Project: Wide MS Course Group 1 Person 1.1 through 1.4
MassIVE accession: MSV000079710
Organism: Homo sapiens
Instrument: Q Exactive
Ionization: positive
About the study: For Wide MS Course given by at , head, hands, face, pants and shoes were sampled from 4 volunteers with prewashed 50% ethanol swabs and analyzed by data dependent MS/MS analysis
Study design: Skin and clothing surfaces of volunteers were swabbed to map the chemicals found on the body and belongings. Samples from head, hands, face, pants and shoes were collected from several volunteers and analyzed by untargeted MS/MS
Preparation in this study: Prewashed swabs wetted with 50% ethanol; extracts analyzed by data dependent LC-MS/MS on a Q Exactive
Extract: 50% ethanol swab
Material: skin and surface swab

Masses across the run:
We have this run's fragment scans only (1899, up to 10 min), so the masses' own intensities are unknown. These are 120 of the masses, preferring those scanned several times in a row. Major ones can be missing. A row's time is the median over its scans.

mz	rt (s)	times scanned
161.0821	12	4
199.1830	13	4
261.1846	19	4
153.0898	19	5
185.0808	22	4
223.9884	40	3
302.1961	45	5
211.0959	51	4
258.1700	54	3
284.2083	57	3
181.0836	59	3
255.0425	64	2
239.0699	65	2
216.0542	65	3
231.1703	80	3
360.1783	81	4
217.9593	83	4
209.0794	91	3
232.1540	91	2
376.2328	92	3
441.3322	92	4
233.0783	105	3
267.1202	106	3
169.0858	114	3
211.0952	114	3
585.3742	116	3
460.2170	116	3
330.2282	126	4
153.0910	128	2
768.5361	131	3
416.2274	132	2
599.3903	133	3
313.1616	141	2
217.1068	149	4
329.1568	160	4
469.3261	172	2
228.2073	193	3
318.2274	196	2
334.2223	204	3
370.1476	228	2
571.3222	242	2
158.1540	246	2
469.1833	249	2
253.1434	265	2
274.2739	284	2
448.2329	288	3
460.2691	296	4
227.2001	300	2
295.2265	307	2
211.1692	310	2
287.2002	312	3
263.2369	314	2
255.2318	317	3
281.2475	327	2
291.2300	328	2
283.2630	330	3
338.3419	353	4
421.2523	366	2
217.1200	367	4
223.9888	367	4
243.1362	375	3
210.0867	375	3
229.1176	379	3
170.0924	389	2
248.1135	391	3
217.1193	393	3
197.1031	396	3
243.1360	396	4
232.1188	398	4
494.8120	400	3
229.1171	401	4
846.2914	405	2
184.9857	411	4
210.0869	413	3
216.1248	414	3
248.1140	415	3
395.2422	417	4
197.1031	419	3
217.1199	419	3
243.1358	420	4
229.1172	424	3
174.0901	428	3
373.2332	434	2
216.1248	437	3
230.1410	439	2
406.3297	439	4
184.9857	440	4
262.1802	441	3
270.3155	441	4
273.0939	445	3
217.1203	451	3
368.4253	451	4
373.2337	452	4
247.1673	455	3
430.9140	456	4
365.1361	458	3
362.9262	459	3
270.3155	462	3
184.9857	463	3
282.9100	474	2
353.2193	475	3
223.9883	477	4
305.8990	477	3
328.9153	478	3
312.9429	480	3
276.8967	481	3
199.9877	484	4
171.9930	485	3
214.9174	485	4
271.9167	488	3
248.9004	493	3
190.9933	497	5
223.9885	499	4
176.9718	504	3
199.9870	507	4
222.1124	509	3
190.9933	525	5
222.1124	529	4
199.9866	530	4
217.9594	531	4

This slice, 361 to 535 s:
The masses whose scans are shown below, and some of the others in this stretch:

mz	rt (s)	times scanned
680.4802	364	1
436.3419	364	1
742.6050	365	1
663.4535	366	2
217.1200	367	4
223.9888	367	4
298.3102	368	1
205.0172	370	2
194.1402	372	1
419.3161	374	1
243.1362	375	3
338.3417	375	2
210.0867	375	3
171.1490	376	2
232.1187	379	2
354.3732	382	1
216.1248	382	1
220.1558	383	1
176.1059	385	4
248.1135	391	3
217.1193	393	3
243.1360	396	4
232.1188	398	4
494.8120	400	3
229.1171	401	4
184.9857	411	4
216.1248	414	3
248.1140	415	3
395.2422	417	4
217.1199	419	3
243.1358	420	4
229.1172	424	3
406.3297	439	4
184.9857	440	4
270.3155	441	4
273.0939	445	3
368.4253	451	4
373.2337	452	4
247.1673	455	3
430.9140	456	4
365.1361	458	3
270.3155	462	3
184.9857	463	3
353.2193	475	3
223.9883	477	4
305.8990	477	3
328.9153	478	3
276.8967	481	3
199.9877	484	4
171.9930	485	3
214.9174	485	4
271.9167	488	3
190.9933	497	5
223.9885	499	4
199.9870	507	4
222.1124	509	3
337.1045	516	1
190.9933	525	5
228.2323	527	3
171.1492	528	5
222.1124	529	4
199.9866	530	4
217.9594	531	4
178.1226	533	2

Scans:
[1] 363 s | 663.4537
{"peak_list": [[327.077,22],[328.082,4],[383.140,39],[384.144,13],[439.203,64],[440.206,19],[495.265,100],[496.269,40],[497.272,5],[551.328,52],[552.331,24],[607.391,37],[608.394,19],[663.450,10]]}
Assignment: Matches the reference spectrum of Tris(2,4-di-tert-butylphenyl)phosphate. Formula C42H63O4P, ion [M+H]+, structure CC(C)(C)c1ccc(OP(=O)(Oc2ccc(C(C)(C)C)cc2C(C)(C)C)Oc2ccc(C(C)(C)C)cc2C(C)(C)C)c(C(C)(C)C)c1. Compound class: Organic acids and derivatives / Organic phosphoric acids and derivatives.
Fragment ions:
- 663.450 C42H64O4P+ (precursor)
- 607.391 C38H56O4P+ (loss of C4H8)
- 551.328 C34H48O4P+
- 495.265 C30H40O4P+
- 439.203 C26H32O4P+
- 383.140 C22H24O4P+

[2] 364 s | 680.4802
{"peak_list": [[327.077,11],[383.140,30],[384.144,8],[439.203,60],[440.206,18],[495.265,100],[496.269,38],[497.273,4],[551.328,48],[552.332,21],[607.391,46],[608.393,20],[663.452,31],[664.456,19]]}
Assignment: Appears at about the same time as scan 1, and together they fit one molecule, C42H63O4P, as [M+H]+ there and [M+NH4]+ here. [M+NH4]+ of C42H63O4P, probably Tris(2,4-di-tert-butylphenyl)phosphate, CC(C)(C)c1ccc(OP(=O)(Oc2ccc(C(C)(C)C)cc2C(C)(C)C)Oc2ccc(C(C)(C)C)cc2C(C)(C)C)c(C(C)(C)C)c1. (p = 0.86). Likely class: Organic phosphoric acids and derivatives.
Fragment ions:
- 607.391 C38H56O4P+ (loss of C4H11N)
- 551.328 C34H48O4P+
- 495.265 C30H40O4P+
- 439.203 C26H32O4P+
Ranked candidates for C42H63O4P [M+NH4]+:
- Tris(2,4-di-tert-butylphenyl)phosphate, CC(C)(C)c1ccc(OP(=O)(Oc2ccc(C(C)(C)C)cc2C(C)(C)C)Oc2ccc(C(C)(C)C)cc2C(C)(C)C)c(C(C)(C)C)c1 0.86
- something else 0.14

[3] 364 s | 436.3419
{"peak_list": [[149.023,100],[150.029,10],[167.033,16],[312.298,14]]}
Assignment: Best ion formula, uncertain: C26H46NO4+. This ion alone may not settle the call. (p = 0.56).
Fragment ions:
- 167.033 C8H7O4+
- 149.023 C8H5O3+

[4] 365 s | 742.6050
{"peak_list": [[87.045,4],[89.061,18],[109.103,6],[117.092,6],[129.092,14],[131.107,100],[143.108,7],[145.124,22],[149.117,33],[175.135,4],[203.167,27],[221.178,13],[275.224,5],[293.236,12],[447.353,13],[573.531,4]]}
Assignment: By mass alone: 149.117 C7H17O3+, 131.107 C7H15O2+, 117.092 C6H13O2+.

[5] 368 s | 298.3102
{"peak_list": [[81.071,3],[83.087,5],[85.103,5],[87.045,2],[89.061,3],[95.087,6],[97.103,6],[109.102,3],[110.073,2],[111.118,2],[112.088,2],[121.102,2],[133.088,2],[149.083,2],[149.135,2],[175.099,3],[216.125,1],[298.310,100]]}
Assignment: Best ion formula, uncertain: C19H40NO+.

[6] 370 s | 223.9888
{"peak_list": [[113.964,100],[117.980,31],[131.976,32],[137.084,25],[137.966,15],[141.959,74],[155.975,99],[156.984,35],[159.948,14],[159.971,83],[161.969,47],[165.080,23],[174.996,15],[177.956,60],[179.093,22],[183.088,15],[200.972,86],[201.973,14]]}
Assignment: Likely inorganic or metal-containing ion. (p = 0.80)

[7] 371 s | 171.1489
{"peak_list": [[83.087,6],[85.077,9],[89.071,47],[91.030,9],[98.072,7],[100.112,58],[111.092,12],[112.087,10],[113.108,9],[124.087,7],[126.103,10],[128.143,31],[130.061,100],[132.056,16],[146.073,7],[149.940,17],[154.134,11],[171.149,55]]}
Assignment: Best ion formula, uncertain: C9H19N2O+.

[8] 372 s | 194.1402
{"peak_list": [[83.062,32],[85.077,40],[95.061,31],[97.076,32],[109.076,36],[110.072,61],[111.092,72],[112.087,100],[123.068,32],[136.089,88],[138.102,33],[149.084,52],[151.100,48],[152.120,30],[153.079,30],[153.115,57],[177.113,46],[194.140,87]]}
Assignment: Ion formula C9H16N5+; adduct and structure open. Much of the strong signal is not assigned to this ion.

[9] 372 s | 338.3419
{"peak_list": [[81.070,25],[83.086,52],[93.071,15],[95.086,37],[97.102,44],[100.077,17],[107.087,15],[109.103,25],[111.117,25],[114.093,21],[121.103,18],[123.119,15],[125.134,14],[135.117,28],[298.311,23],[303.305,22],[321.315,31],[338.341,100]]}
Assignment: Likely formula C22H43NO ([M+H]+, ion C22H44NO+). (p = 0.96). Likely class: Fatty Acyls.
Fragment ions:
- 338.341 C22H44NO+ (precursor)
- 321.315 C22H41O+ (loss of NH3)
- 303.305 C22H39+ (loss of H2O + NH3)
- 298.311 C19H40NO+ (loss of C3H4)
- 135.117 C10H15+
- 111.117 C8H15+
- 97.102 C7H13+
- 95.086 C7H11+
- 83.086 C6H11+
- 81.070 C6H9+

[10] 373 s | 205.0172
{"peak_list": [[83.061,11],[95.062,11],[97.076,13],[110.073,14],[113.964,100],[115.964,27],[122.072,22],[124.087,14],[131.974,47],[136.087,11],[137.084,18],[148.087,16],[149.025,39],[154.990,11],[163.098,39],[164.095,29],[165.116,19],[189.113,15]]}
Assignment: Probably not a sample metabolite as such: iron adduct ion, FeC7H9N4+. A better scan would help confirm this. (p = 0.75)

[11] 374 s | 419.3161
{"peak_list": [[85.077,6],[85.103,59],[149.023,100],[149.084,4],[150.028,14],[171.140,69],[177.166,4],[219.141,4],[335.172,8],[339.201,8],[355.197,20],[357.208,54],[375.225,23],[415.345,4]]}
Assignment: [M+H]+ of C26H42O4; a weak lead is Diisononyl phthalate, CC(C)CCCCCCOC(=O)c1ccccc1C(=O)OCCCCCCC(C)C or something close to it. Much of the strong signal is not assigned to this ion.

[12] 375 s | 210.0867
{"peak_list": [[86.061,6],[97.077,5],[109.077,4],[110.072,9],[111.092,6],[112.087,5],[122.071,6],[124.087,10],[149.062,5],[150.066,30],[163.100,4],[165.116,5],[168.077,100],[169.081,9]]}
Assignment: Best ion formula, uncertain: C9H12N3O3+. (p = 0.85).
Fragment ions:
- 168.077 C7H10N3O2+ (loss of C2H2O)
- 150.066 C7H8N3O+ (loss of C2H4O2)
- 124.087 C6H10N3+ (loss of C3H2O3)
- 122.071 C6H8N3+ (loss of C3H4O3)
- 112.087 C5H10N3+ (loss of C4H2O3)
- 111.092 C6H11N2+ (loss of C3HNO3)
- 110.072 C5H8N3+

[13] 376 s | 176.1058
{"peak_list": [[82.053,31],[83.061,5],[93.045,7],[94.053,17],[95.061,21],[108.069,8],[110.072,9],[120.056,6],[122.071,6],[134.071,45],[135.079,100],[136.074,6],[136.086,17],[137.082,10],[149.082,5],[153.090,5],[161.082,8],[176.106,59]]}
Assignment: By mass alone: 134.071 C7H8N3+, 122.071 C6H8N3+, 120.056 C6H6N3+, 110.072 C5H8N3+.

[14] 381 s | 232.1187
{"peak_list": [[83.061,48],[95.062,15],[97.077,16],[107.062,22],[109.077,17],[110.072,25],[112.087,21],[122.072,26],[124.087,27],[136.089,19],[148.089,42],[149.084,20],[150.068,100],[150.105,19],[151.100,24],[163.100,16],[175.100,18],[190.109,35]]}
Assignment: Best ion formula, uncertain: C11H14N5O+. The call may need more than this one scan. (p = 0.55).
Fragment ions:
- 190.109 C9H12N5+ (loss of C2H2O)
- 151.100 C9H13NO+•
- 149.084 C9H11NO+•
- 124.087 C6H10N3+
- 122.072 C6H8N3+
- 112.087 C5H10N3+
- 110.072 C5H8N3+
- 83.061 C4H7N2+

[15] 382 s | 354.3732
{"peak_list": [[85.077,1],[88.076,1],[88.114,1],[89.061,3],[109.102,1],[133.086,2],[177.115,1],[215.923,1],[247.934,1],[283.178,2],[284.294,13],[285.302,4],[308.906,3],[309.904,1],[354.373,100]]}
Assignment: [M+H]+ of C23H47NO; probably amylamine-C18:0, CCCCCCCCCCCCCCCCCC(=O)NCCCCC or a near isomer.

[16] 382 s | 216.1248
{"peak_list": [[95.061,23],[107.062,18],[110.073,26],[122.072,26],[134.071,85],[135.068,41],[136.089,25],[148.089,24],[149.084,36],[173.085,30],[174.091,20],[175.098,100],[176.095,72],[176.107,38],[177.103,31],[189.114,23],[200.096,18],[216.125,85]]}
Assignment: Best ion formula, uncertain: C11H14N5+. The call may need more than this one scan.

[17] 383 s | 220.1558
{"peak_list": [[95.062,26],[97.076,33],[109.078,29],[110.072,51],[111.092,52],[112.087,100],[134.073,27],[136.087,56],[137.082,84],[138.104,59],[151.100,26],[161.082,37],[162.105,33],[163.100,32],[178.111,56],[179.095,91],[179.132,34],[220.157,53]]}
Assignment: Ion formula C11H18N5+; adduct and structure open. This ion alone may not settle the call.

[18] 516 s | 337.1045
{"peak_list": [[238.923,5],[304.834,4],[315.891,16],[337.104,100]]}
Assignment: Ion formula C18H18NaO5+; adduct and structure open. This ion alone may not settle the call.

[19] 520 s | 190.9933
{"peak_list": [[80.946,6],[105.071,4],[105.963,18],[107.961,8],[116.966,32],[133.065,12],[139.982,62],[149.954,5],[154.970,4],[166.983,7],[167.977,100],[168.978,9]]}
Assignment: Likely inorganic or metal-containing ion. (p = 0.80)

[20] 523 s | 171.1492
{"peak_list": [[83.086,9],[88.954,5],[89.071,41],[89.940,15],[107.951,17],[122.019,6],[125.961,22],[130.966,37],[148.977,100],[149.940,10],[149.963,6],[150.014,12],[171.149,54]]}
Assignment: Best ion formula, uncertain: C9H19N2O+. The call may need more than this one scan. Much of the strong signal is not assigned to this ion.

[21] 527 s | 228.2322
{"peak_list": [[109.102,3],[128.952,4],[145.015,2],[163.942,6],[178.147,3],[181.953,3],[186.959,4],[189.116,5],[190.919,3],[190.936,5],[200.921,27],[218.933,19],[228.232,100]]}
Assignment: Likely inorganic or metal-containing ion. A better scan would help confirm this. (p = 0.78)

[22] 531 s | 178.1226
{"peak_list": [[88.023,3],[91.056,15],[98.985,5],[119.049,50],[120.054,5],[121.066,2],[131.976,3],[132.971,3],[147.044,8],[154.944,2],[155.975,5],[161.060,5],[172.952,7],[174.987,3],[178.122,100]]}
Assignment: Best ion formula, uncertain: C11H16NO+. A better scan would help confirm this. (p = 0.85).
Fragment ions:
- 178.122 C11H16NO+ (precursor)
- 121.066 C8H9O+ (loss of C3H7N)
- 119.049 C8H7O+ (loss of C3H9N)

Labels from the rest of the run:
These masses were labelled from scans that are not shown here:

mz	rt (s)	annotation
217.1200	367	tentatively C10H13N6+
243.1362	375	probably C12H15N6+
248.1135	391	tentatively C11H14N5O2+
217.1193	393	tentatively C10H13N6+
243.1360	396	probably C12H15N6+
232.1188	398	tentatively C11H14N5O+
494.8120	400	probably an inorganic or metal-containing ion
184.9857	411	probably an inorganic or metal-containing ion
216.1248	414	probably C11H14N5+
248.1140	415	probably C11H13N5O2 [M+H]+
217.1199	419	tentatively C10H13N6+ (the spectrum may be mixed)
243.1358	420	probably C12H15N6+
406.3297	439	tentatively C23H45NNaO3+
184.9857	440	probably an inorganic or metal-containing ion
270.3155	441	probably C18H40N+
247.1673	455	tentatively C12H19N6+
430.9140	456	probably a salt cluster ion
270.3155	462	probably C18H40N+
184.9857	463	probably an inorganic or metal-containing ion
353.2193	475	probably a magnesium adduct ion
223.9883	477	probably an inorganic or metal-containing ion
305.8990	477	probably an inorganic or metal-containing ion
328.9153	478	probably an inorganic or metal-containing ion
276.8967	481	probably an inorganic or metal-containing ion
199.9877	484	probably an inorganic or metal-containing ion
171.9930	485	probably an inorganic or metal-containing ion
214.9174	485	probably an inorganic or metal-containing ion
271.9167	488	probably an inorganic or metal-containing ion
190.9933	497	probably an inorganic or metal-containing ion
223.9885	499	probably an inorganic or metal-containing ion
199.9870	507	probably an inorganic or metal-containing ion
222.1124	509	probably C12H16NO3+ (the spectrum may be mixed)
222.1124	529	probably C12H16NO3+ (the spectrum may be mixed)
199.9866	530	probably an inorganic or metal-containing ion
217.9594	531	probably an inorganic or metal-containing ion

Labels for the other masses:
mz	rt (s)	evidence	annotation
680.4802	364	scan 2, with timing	probably [M+NH4]+ of the molecule that gives 663.4535 (putatively Tris(2,4-di-tert-butylphenyl)phosphate), usually a lab contaminant
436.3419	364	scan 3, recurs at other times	tentatively C26H46NO4+ (perhaps background, or a peak's tail)
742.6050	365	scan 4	unknown
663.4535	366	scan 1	putatively Tris(2,4-di-tert-butylphenyl)phosphate, C42H63O4P [M+H]+, usually a lab contaminant
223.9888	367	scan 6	probably an inorganic or metal-containing ion
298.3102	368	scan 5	tentatively C19H40NO+
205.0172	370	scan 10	probably an iron adduct ion
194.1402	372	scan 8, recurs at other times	probably C9H16N5+ (the spectrum may be mixed) (perhaps background, or a peak's tail)
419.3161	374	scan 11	tentatively Diisononyl phthalate or an isomer, C26H42O4 [M+H]+ (the spectrum may be mixed), usually a lab contaminant
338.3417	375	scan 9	probably C22H43NO [M+H]+
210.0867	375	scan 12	tentatively C9H12N3O3+
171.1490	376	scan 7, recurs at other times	tentatively C9H19N2O+ (perhaps background, or a peak's tail)
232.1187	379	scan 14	tentatively C11H14N5O+
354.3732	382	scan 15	likely amylamine-C18:0 or an isomer, C23H47NO [M+H]+
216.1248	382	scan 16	tentatively C11H14N5+
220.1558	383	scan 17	probably C11H18N5+
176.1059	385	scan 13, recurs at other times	unknown (perhaps background, or a peak's tail)
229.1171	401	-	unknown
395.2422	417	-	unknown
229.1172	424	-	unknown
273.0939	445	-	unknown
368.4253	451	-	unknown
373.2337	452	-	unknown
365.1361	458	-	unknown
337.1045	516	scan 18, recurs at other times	probably C18H18NaO5+ (perhaps background, or a peak's tail)
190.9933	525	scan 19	probably an inorganic or metal-containing ion
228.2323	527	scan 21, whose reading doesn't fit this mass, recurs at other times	unknown (perhaps background, or a peak's tail)
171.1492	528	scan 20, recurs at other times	tentatively C9H19N2O+ (the spectrum may be mixed) (perhaps background, or a peak's tail)
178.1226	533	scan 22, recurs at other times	tentatively C11H16NO+ (perhaps background, or a peak's tail)

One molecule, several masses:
- At 366 s, 2 masses probably come from one molecule, putatively Tris(2,4-di-tert-butylphenyl)phosphate (C42H63O4P), usually a lab contaminant: 663.4535 [M+H]+ and 680.4802 [M+NH4]+.